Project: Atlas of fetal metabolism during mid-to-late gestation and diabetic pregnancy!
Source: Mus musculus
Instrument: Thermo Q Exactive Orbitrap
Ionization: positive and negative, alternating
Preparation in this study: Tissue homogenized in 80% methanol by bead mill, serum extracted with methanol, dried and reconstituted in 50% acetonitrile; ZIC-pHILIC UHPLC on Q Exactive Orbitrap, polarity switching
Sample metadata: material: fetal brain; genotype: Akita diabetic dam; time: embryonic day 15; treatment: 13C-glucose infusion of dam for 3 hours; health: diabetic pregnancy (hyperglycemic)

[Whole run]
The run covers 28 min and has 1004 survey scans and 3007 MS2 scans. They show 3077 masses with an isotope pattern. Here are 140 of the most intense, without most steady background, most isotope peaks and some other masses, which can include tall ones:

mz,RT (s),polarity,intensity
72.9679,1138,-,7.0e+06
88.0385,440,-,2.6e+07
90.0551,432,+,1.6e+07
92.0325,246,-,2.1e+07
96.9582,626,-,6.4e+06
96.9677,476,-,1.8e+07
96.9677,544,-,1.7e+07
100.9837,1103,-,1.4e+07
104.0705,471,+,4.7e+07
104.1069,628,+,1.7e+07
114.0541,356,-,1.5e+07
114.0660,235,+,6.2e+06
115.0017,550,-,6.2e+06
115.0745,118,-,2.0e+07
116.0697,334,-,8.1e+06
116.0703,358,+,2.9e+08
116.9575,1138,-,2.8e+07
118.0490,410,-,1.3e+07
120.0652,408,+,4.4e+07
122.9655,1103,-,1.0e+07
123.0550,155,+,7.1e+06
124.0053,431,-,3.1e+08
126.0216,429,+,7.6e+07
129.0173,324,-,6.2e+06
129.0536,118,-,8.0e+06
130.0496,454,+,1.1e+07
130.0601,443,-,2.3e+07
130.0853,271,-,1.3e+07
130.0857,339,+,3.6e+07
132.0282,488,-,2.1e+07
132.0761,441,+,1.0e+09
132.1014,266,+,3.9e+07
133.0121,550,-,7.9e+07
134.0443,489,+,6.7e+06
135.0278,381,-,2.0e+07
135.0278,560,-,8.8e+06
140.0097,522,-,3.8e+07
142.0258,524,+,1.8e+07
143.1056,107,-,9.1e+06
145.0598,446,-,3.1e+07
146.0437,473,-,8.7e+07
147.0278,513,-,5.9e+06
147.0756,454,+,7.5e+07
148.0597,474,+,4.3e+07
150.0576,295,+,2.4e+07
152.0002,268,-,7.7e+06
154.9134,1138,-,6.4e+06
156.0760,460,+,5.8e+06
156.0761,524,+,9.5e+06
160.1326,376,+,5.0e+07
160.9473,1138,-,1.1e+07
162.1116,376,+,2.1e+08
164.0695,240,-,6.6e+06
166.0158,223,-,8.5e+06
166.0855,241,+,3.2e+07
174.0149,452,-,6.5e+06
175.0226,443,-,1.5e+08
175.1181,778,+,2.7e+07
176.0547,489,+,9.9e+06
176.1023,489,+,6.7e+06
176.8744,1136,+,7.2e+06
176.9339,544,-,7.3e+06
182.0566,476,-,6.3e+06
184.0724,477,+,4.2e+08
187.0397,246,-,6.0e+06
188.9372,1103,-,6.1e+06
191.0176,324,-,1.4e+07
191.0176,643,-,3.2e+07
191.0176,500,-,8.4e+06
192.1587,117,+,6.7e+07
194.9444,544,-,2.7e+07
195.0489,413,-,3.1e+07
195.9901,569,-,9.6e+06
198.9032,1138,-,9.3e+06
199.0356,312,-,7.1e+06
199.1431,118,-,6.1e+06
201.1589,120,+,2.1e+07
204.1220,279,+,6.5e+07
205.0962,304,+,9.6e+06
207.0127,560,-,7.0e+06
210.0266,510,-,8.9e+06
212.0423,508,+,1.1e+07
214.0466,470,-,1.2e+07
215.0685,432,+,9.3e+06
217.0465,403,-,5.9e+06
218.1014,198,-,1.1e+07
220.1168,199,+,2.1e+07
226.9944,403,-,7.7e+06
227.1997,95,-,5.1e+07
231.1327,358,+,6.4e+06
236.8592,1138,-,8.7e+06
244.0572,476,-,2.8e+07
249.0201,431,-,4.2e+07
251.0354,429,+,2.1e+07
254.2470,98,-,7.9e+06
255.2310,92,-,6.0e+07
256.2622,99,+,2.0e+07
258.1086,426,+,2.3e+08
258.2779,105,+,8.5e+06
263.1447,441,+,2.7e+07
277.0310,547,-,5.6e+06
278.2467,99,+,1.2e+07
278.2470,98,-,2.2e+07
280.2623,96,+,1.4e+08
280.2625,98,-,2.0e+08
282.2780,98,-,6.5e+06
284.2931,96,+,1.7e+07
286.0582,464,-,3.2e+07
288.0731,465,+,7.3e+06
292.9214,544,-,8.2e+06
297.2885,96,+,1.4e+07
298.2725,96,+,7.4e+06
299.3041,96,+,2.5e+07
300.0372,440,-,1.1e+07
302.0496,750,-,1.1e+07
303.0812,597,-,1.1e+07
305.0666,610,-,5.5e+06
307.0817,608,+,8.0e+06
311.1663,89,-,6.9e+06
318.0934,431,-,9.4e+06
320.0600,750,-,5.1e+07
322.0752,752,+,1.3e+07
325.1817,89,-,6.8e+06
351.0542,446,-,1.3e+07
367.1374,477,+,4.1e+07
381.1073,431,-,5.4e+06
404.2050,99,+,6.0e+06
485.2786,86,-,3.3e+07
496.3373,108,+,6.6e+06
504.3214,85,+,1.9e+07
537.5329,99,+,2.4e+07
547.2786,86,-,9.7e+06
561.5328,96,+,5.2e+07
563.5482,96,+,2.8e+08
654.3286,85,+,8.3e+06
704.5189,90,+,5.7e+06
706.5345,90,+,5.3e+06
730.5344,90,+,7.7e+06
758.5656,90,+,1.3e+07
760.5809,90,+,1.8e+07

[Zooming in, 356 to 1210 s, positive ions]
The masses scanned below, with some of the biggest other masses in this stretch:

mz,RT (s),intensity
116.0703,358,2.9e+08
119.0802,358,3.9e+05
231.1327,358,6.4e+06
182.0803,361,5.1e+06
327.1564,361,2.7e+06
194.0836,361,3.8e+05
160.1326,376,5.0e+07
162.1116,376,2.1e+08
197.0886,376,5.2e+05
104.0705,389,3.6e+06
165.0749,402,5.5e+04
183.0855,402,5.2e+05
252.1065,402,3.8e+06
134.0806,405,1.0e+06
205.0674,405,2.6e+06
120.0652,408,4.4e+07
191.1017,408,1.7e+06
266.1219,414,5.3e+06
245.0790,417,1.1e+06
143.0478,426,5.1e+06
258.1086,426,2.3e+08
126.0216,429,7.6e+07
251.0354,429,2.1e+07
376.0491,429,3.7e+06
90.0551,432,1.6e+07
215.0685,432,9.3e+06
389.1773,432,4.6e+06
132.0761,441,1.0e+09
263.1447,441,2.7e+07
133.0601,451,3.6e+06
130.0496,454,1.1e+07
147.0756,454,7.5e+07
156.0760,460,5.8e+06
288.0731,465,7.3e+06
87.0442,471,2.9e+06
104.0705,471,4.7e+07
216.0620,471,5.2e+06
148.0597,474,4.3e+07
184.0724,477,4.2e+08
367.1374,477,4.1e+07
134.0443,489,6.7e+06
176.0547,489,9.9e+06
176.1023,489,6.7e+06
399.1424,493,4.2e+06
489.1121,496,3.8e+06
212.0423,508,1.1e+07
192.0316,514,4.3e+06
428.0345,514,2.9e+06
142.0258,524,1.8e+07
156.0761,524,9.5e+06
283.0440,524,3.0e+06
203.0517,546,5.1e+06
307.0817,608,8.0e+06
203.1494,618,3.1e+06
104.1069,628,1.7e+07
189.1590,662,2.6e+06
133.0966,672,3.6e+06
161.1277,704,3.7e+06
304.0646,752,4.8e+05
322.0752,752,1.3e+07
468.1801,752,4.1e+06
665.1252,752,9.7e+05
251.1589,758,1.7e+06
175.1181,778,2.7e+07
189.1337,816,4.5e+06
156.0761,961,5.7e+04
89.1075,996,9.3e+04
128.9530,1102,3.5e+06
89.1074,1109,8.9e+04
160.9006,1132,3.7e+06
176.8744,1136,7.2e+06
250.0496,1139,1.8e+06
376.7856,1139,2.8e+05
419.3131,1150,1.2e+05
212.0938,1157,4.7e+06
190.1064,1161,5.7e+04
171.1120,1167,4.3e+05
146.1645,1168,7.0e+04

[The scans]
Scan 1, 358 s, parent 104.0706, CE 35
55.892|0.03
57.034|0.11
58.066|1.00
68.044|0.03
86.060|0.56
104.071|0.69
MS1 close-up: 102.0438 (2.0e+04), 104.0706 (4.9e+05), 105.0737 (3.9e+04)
[M+H]+ of C4H9NO2, probably 3-aminoisobutanoic acid, CC(CN)C(=O)O.
Chance of each structure for C4H9NO2 [M+H]+: 3-aminoisobutanoic acid, CC(CN)C(=O)O (70%); none of these (30%)
Peak assignments: m/z 104.071 precursor; m/z 86.060 C4H8NO+; m/z 58.066 C3H8N+; m/z 57.034 C3H5O+

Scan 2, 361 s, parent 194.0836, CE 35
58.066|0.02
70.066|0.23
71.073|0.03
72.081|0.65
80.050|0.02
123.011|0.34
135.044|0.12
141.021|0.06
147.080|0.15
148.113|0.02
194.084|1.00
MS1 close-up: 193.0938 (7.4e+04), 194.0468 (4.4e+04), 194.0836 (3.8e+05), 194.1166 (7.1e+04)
Best ion formula, uncertain: C7H16NO3S+.
Peak assignments: m/z 194.084 precursor; m/z 123.011 C3H7O3S+; m/z 72.081 C4H10N+; m/z 70.066 C4H8N+

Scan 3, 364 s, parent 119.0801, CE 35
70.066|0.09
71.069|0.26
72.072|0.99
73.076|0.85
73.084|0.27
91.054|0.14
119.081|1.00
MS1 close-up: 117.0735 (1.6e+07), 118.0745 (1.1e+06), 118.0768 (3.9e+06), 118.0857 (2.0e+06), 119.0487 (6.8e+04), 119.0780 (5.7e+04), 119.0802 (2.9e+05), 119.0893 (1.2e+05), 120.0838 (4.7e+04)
Mass differences fit CH2O2 to 73.076. Fragments with one fitting formula: 73.076 C3H9N2+, 70.066 C4H8N+. No formula scored well. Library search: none.

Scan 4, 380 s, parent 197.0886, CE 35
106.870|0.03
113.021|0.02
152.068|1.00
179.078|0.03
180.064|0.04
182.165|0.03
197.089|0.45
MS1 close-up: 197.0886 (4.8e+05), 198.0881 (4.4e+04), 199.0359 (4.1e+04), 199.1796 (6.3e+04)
Likely formula C7H14N2O3 ([M+Na]+, ion C7H14N2NaO3+). Likely class: Carboxylic acids and derivatives. This scan alone may not settle the call.
Chance of each structure for C7H14N2O3 [M+Na]+: N-epsilon-Formyl-L-lysine, NC(CCCCNC=O)C(=O)O (16%); none of these (84%)
Peak assignments: m/z 197.089 precursor; m/z 152.068 C6H11NNaO2+

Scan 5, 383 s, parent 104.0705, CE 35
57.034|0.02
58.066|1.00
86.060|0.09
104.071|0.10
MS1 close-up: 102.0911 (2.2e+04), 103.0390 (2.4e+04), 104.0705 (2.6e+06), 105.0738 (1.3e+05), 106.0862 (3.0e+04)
[M+H]+ of C4H9NO2, probably 3-aminoisobutanoic acid, CC(CN)C(=O)O.
Chance of each structure for C4H9NO2 [M+H]+: 3-aminoisobutanoic acid, CC(CN)C(=O)O (70%); none of these (30%)
Peak assignments: m/z 104.071 precursor; m/z 86.060 C4H8NO+; m/z 58.066 C3H8N+

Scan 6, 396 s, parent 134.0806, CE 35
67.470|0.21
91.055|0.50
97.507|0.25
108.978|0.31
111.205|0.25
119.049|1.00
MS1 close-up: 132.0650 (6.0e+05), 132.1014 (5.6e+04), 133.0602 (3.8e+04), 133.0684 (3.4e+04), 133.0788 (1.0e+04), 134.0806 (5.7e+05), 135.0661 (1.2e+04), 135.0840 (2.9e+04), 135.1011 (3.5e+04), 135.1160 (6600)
The ion is C5H12NO3+. Some main peaks are unassigned, so the spectrum may be mixed.

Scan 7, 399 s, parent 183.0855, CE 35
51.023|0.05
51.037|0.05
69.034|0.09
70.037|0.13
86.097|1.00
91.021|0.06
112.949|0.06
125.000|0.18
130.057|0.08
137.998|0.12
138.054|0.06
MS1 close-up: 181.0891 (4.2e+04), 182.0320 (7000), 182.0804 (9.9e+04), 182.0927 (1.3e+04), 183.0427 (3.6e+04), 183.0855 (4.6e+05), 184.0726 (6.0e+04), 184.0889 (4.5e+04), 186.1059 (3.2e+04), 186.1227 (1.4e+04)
Fragments with one fitting formula: 69.034 C4H5O+. No formula scored well. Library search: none.

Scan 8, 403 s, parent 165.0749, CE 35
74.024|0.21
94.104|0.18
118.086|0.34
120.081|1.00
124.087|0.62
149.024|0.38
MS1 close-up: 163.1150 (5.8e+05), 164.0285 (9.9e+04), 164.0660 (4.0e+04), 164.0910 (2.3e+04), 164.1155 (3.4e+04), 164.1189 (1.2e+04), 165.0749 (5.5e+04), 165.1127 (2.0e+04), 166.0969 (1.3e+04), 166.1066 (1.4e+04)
No formula scored well. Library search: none.

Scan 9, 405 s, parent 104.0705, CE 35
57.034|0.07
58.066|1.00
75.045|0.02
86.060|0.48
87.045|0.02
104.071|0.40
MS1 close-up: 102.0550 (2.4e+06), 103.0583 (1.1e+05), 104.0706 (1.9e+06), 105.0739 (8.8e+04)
[M+H]+ of C4H9NO2, probably 3-aminoisobutanoic acid, CC(CN)C(=O)O.
Chance of each structure for C4H9NO2 [M+H]+: 3-aminoisobutanoic acid, CC(CN)C(=O)O (70%); none of these (30%)
Peak assignments: m/z 104.071 precursor; m/z 86.060 C4H8NO+; m/z 58.066 C3H8N+; m/z 57.034 C3H5O+

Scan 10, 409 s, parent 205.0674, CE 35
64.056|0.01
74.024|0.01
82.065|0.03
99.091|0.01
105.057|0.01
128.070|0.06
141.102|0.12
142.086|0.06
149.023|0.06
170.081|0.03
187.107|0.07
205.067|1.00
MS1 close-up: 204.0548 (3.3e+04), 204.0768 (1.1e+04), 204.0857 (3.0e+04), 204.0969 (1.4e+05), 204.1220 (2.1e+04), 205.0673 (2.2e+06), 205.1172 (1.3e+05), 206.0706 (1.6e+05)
Best ion formula, uncertain: C6H14NaO6+.

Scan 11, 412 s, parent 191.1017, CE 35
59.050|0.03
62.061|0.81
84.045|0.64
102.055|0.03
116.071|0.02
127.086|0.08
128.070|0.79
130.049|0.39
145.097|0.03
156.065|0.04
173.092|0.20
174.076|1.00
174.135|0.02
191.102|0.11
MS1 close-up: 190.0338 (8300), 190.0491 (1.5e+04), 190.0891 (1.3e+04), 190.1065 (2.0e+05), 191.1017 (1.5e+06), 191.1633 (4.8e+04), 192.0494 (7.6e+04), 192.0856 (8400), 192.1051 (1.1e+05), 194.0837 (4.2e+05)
[M+H]+ of C7H14N2O4; best candidate, uncertain: n5-(2-hydroxyethyl)-l-glutamine, NC(CCC(=O)NCCO)C(=O)O.
Chance of each structure for C7H14N2O4 [M+H]+: n5-(2-hydroxyethyl)-l-glutamine, NC(CCC(=O)NCCO)C(=O)O (65%); 2-amino-5-(2-aminoethoxy)-5-oxopentanoic acid, NCCOC(=O)CCC(N)C(=O)O (12%); none of these (23%)
Peak assignments: m/z 191.102 precursor; m/z 174.076 C7H12NO4+; m/z 173.092 C7H13N2O3+; m/z 156.065 C7H10NO3+; m/z 130.049 C5H8NO3+; m/z 128.070 C6H10NO2+; m/z 127.086 C6H11N2O+; m/z 84.045 C4H6NO+; m/z 62.061 C2H8NO+

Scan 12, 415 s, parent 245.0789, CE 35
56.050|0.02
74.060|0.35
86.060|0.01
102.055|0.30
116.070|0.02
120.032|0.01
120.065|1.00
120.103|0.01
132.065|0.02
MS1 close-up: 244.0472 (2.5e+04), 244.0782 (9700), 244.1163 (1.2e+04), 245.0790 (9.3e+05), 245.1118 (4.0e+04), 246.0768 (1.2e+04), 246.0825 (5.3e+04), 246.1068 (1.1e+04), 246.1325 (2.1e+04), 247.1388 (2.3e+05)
Formula candidates: C6H17N2O6S+ 0.58; C8H14N4O3P+ 0.11. If right, neutral C6H16N2O6S, [M+H]+. If C6H17N2O6S+: fragments: 120.065 C4H10NO3+, 102.055 C4H8NO2+, 74.060 C3H8NO+. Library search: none.

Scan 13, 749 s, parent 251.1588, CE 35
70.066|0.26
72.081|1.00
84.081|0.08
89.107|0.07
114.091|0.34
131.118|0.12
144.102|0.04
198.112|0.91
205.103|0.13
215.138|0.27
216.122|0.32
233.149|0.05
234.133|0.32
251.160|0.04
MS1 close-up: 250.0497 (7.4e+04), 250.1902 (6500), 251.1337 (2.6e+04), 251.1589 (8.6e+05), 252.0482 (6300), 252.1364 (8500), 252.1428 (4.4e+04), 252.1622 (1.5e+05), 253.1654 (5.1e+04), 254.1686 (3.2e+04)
Likely formula C10H22N2O5 ([M+H]+, ion C10H23N2O5+).
Chance of each structure for C10H22N2O5 [M+H]+: NCCCCNCC(=O)C(O)C(O)C(O)CO (in silico) (5%); NCCCCNC1C(O)OC(CO)C(O)C1O (in silico) (4%); NCCCCNCC1(O)OC(CO)C(O)C1O (in silico) (4%); NCCCCNC(C=O)C(O)C(O)C(O)CO (in silico) (3%); none of these (84%)
Peak assignments: m/z 251.160 precursor; m/z 234.133 C10H20NO5+; m/z 233.149 C10H21N2O4+; m/z 216.122 C10H18NO4+; m/z 215.138 C10H19N2O3+; m/z 198.112 C10H16NO3+; m/z 144.102 C7H14NO2+; m/z 131.118 C6H15N2O+; m/z 114.091 C6H12NO+; m/z 89.107 C4H13N2+; m/z 84.081 C5H10N+; m/z 72.081 C4H10N+; m/z 70.066 C4H8N+

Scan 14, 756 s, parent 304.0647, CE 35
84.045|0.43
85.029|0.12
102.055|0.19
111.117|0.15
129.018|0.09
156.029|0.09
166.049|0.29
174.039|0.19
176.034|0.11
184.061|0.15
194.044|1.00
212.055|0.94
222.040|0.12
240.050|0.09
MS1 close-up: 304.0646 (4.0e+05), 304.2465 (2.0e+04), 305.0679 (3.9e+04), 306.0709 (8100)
The ion is C11H14NO9+. Likely class: Carboxylic acids and derivatives.
Chance of each structure: O=C(O)CCC(C(=O)O)N1C(=O)CC(O)(CC(=O)O)C1=O as [M+H]+ (18%); O=C(O)CCC(NC(=O)CC(O)(CC(=O)O)C(=O)O)C(=O)O as [M+H-H2O]+ (7%); none of these (75%)
Peak assignments: m/z 240.050 C10H10NO6+; m/z 222.040 C10H8NO5+; m/z 212.055 C9H10NO5+; m/z 194.044 C9H8NO4+; m/z 184.061 C8H10NO4+; m/z 176.034 C9H6NO3+; m/z 174.039 C6H8NO5+; m/z 166.049 C8H8NO3+; m/z 156.029 C6H6NO4+; m/z 129.018 C5H5O4+; m/z 102.055 C4H8NO2+; m/z 85.029 C4H5O2+; m/z 84.045 C4H6NO+

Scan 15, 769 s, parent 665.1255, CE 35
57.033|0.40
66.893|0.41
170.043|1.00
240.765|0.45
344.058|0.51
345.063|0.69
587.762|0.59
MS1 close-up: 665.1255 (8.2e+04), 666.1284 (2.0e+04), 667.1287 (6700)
Likely formula C11H15NO10 ([2M+Na]+, ion C22H30N2NaO20+). This ion alone may not settle the call.
Peak assignments: m/z 344.058 C11H15NNaO10+; m/z 170.043 C5H9NNaO4+; m/z 57.033 C3H5O+

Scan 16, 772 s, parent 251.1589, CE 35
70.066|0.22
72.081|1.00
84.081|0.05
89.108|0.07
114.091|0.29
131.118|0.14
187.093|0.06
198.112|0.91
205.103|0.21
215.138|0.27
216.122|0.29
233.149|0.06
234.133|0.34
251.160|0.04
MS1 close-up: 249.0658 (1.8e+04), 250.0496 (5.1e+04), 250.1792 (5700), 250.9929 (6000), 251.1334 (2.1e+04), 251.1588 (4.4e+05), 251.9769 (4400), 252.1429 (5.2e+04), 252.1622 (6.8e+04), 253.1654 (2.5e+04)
Likely formula C10H22N2O5 ([M+H]+, ion C10H23N2O5+).
Chance of each structure for C10H22N2O5 [M+H]+: NCCCCNCC(=O)C(O)C(O)C(O)CO (in silico) (5%); NCCCCNC1C(O)OC(CO)C(O)C1O (in silico) (4%); NCCCCNCC1(O)OC(CO)C(O)C1O (in silico) (4%); NCCCCNC(C=O)C(O)C(O)C(O)CO (in silico) (3%); none of these (84%)
Peak assignments: m/z 251.160 precursor; m/z 234.133 C10H20NO5+; m/z 233.149 C10H21N2O4+; m/z 216.122 C10H18NO4+; m/z 215.138 C10H19N2O3+; m/z 198.112 C10H16NO3+; m/z 131.118 C6H15N2O+; m/z 114.091 C6H12NO+; m/z 89.108 C4H13N2+; m/z 84.081 C5H10N+; m/z 72.081 C4H10N+; m/z 70.066 C4H8N+

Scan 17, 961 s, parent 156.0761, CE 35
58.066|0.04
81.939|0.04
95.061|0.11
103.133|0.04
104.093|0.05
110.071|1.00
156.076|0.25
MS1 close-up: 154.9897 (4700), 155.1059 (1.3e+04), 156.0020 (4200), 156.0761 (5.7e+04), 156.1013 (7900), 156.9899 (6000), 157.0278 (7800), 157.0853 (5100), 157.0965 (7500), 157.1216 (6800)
Likely formula C6H9N3O2 ([M+H]+, ion C6H10N3O2+).
Chance of each structure for C6H9N3O2 [M+H]+: histidine, NC(Cc1c[nH]cn1)C(=O)O (48%); none of these (52%)
Peak assignments: m/z 156.076 precursor; m/z 110.071 C5H8N3+; m/z 95.061 C5H7N2+

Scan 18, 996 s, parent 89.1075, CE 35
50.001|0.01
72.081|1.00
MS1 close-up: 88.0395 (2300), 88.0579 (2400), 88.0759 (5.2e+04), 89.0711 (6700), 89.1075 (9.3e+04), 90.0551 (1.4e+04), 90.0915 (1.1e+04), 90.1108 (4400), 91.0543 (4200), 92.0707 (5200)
The ion is C4H13N2+.
Chance of each structure for C4H12N2 [M+H]+: Putrescine, NCCCCN (14%); N-Ethylethylenediamine, CCNCCN (5%); 1,1-Dimethylethylenediamine, CN(C)CCN (5%); 3-aminopropyl(methanidyl)azanium, [CH2-][NH2+]CCCN (3%); none of these (73%)
Peak assignments: m/z 72.081 C4H10N+

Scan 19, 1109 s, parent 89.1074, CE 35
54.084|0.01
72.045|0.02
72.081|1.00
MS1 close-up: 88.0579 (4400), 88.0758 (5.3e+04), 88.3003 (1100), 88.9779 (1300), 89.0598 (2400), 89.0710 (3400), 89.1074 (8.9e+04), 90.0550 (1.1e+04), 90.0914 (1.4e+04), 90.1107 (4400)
The ion is C4H13N2+.
Chance of each structure for C4H12N2 [M+H]+: Putrescine, NCCCCN (14%); 1,1-Dimethylethylenediamine, CN(C)CCN (5%); N'-methylpropane-1,3-diamine, CNCCCN (5%); N-Ethylethylenediamine, CCNCCN (3%); none of these (73%)
Peak assignments: m/z 72.081 C4H10N+

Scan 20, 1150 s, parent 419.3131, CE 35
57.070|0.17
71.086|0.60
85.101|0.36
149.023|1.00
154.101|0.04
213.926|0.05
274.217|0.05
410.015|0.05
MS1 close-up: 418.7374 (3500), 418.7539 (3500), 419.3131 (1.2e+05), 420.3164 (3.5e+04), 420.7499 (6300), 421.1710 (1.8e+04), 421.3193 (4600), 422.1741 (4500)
Formula only (level 4): ion C26H43O4+; adduct uncertain.
Peak assignments: m/z 149.023 C8H5O3+; m/z 85.101 C6H13+; m/z 71.086 C5H11+; m/z 57.070 C4H9+

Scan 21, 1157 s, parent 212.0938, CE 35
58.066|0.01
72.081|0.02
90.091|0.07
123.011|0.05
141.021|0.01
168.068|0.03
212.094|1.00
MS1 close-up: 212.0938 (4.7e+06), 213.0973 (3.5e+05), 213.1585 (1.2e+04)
The ion is C7H18NO4S+. Likely class: Organic sulfonic acids and derivatives.
Peak assignments: m/z 212.094 precursor; m/z 168.068 C5H14NO3S+; m/z 141.021 C3H9O4S+; m/z 123.011 C3H7O3S+; m/z 90.091 C4H12NO+; m/z 72.081 C4H10N+; m/z 58.066 C3H8N+

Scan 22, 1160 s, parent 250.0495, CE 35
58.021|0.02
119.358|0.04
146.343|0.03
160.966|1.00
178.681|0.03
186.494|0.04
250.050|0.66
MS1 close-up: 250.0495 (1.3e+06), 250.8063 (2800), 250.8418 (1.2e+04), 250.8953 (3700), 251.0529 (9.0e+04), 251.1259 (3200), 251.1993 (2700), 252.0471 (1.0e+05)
The ion is C7H17KNO4S+. This ion alone may not settle the call.
Peak assignments: m/z 250.050 precursor; m/z 160.966 C3H6KO3S+

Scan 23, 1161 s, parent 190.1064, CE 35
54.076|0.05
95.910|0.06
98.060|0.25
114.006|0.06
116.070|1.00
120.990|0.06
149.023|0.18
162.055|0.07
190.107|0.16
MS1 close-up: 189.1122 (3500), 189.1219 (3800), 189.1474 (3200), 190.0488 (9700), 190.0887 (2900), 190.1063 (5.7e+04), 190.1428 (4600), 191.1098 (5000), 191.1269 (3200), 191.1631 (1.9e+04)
The ion is C8H16NO4+. Likely class: Carboxylic acids and derivatives. This scan alone may not settle the call.
Peak assignments: m/z 190.107 precursor; m/z 116.070 C5H10NO2+; m/z 98.060 C5H8NO+

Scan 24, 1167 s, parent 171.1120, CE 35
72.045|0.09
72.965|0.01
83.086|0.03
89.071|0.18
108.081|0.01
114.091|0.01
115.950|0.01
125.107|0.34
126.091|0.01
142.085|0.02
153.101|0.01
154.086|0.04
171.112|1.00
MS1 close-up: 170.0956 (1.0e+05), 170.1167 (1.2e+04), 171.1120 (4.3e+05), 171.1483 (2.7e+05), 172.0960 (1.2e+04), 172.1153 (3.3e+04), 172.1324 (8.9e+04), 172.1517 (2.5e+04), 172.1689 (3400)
The ion is C8H15N2O2+.
Chance of each structure for C8H14N2O2 [M+H]+: 1,5-diazecane-2,6-dione, O=C1CCCCNC(=O)CCN1 (10%); none of these (90%)
Peak assignments: m/z 171.112 precursor; m/z 154.086 C8H12NO2+; m/z 153.101 C8H13N2O+; m/z 142.085 C7H12NO2+; m/z 126.091 C7H12NO+; m/z 125.107 C7H13N2+; m/z 108.081 C7H10N+; m/z 89.071 C3H9N2O+; m/z 83.086 C6H11+; m/z 72.045 C3H6NO+

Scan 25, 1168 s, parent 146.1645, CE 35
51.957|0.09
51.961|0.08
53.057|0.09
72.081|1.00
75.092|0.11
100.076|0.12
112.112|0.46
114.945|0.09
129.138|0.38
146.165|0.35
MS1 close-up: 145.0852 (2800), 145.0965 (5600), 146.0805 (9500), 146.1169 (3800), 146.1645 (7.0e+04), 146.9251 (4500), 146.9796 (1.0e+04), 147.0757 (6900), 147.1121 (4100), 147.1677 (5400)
Likely spermidine, NCCCCNCCCN or a close isomer (C7H19N3, [M+H]+). Likely class: Organonitrogen compounds.
Chance of each structure for C7H19N3 [M+H]+: spermidine, NCCCCNCCCN (44%); none of these (56%)
Peak assignments: m/z 146.165 precursor; m/z 129.138 C7H17N2+; m/z 75.092 C3H11N2+; m/z 72.081 C4H10N+

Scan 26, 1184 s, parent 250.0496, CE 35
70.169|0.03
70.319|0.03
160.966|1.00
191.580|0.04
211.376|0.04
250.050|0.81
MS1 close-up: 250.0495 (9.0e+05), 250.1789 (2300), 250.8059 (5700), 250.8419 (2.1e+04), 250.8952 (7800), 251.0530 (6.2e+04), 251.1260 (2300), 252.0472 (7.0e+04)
The ion is C7H17KNO4S+. This ion alone may not settle the call.
Peak assignments: m/z 250.050 precursor; m/z 160.966 C3H6KO3S+

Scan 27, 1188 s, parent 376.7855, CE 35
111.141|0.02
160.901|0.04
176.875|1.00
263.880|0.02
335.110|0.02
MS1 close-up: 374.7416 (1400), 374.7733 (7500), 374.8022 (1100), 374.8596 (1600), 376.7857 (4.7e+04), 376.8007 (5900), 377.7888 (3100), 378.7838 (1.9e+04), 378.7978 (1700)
Reads as inorganic or metal-containing ion.

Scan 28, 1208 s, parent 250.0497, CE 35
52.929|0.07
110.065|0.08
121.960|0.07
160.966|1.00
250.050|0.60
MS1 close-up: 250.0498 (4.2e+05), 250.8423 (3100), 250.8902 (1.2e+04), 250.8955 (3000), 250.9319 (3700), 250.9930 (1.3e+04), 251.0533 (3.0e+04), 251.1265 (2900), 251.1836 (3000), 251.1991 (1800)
The ion is C7H17KNO4S+. This ion alone may not settle the call.
Peak assignments: m/z 250.050 precursor; m/z 160.966 C3H6KO3S+

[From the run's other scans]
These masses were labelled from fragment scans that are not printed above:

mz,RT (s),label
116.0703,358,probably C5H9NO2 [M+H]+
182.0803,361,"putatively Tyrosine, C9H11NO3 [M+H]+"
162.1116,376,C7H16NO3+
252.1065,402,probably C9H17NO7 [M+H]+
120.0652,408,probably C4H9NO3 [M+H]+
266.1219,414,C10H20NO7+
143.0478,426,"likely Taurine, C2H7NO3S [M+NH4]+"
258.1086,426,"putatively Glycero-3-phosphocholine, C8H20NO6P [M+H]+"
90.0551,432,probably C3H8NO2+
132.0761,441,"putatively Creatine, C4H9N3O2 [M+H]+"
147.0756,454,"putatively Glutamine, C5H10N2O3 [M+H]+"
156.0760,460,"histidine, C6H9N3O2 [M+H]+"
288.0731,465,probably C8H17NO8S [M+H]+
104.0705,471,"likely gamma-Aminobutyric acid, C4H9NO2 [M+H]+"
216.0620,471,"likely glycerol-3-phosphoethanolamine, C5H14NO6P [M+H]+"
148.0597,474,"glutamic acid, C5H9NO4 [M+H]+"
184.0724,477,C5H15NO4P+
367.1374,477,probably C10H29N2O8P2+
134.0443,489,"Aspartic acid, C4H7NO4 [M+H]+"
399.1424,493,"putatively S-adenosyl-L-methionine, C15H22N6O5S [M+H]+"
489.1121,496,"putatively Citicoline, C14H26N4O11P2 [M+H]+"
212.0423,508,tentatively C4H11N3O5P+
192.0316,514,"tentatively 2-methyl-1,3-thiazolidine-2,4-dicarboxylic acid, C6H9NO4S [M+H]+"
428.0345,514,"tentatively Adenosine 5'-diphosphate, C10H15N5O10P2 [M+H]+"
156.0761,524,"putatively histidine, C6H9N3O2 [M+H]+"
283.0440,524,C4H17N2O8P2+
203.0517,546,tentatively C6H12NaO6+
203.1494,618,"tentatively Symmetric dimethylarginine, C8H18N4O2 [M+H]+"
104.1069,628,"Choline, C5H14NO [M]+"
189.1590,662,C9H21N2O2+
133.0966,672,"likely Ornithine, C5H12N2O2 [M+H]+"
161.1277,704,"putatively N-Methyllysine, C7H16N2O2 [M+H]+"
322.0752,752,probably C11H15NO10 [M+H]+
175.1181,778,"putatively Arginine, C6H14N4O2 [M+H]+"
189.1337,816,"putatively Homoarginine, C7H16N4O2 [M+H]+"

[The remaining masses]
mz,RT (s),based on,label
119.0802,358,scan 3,unknown
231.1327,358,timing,probably [2M+H]+ of the molecule that gives 116.0703 (C5H9NO2)
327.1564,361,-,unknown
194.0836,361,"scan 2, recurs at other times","tentatively C7H16NO3S+ (perhaps background, or a peak's tail)"
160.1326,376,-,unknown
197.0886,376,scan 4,probably C7H14N2O3 [M+Na]+
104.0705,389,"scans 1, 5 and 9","likely 3-aminoisobutanoic acid, C4H9NO2 [M+H]+"
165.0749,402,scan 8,unknown
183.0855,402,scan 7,unknown
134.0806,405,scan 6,probably C5H12NO3+ (the spectrum may be mixed)
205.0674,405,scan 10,tentatively C6H14NaO6+
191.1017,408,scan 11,"tentatively n5-(2-hydroxyethyl)-l-glutamine, C7H14N2O4 [M+H]+"
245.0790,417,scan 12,unknown
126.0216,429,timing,probably [M+H]+ of the molecule that gives 143.0478 (likely Taurine)
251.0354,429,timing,probably [2M+H]+ of the molecule that gives 143.0478 (likely Taurine)
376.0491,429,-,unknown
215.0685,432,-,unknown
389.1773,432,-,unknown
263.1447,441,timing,probably [2M+H]+ of the molecule that gives 132.0761 (putatively Creatine)
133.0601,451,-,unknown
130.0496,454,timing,probably [M+H-NH3]+ of the molecule that gives 147.0756 (putatively Glutamine)
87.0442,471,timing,probably [M+H-NH3]+ of the molecule that gives 104.0705 (likely gamma-Aminobutyric acid)
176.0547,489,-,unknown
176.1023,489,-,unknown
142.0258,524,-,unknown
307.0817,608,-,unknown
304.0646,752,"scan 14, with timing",probably [M+H-H2O]+ of the molecule that gives 322.0752 (C11H15NO10)
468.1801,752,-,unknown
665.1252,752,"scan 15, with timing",probably [2M+Na]+ of the molecule that gives 322.0752 (C11H15NO10)
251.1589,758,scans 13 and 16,probably C10H22N2O5 [M+H]+
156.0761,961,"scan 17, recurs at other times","probably C6H9N3O2 [M+H]+ (perhaps background, or a peak's tail)"
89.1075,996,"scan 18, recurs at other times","C4H13N2+ (perhaps background, or a peak's tail)"
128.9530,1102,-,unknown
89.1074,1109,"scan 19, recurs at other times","C4H13N2+ (perhaps background, or a peak's tail)"
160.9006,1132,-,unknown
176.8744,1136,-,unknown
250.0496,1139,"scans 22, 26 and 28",probably C7H17KNO4S+
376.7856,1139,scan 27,probably an inorganic or metal-containing ion
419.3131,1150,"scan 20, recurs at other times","C26H43O4+ (perhaps background, or a peak's tail)"
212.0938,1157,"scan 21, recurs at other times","C7H18NO4S+ (perhaps background, or a peak's tail)"
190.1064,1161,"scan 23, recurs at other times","probably C8H16NO4+ (perhaps background, or a peak's tail)"
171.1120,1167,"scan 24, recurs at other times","C8H15N2O2+ (perhaps background, or a peak's tail)"
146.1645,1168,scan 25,"likely spermidine or an isomer, C7H19N3 [M+H]+"

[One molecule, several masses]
- At 358 s, 2 masses probably come from one molecule, C5H9NO2: 116.0703 [M+H]+ and 231.1327 [2M+H]+.
- At 426 s, 3 masses probably come from one molecule, likely Taurine (C2H7NO3S): 143.0478 [M+NH4]+, 126.0216 [M+H]+ and 251.0354 [2M+H]+.
- At 441 s, 2 masses probably come from one molecule, putatively Creatine (C4H9N3O2): 132.0761 [M+H]+ and 263.1447 [2M+H]+.
- At 454 s, 2 masses probably come from one molecule, putatively Glutamine (C5H10N2O3): 147.0756 [M+H]+ and 130.0496 [M+H-NH3]+.
- At 471 s, 2 masses probably come from one molecule, likely gamma-Aminobutyric acid (C4H9NO2): 104.0705 [M+H]+ and 87.0442 [M+H-NH3]+.
- At 752 s, 3 masses probably come from one molecule, C11H15NO10: 322.0752 [M+H]+, 304.0646 [M+H-H2O]+ and 665.1252 [2M+Na]+.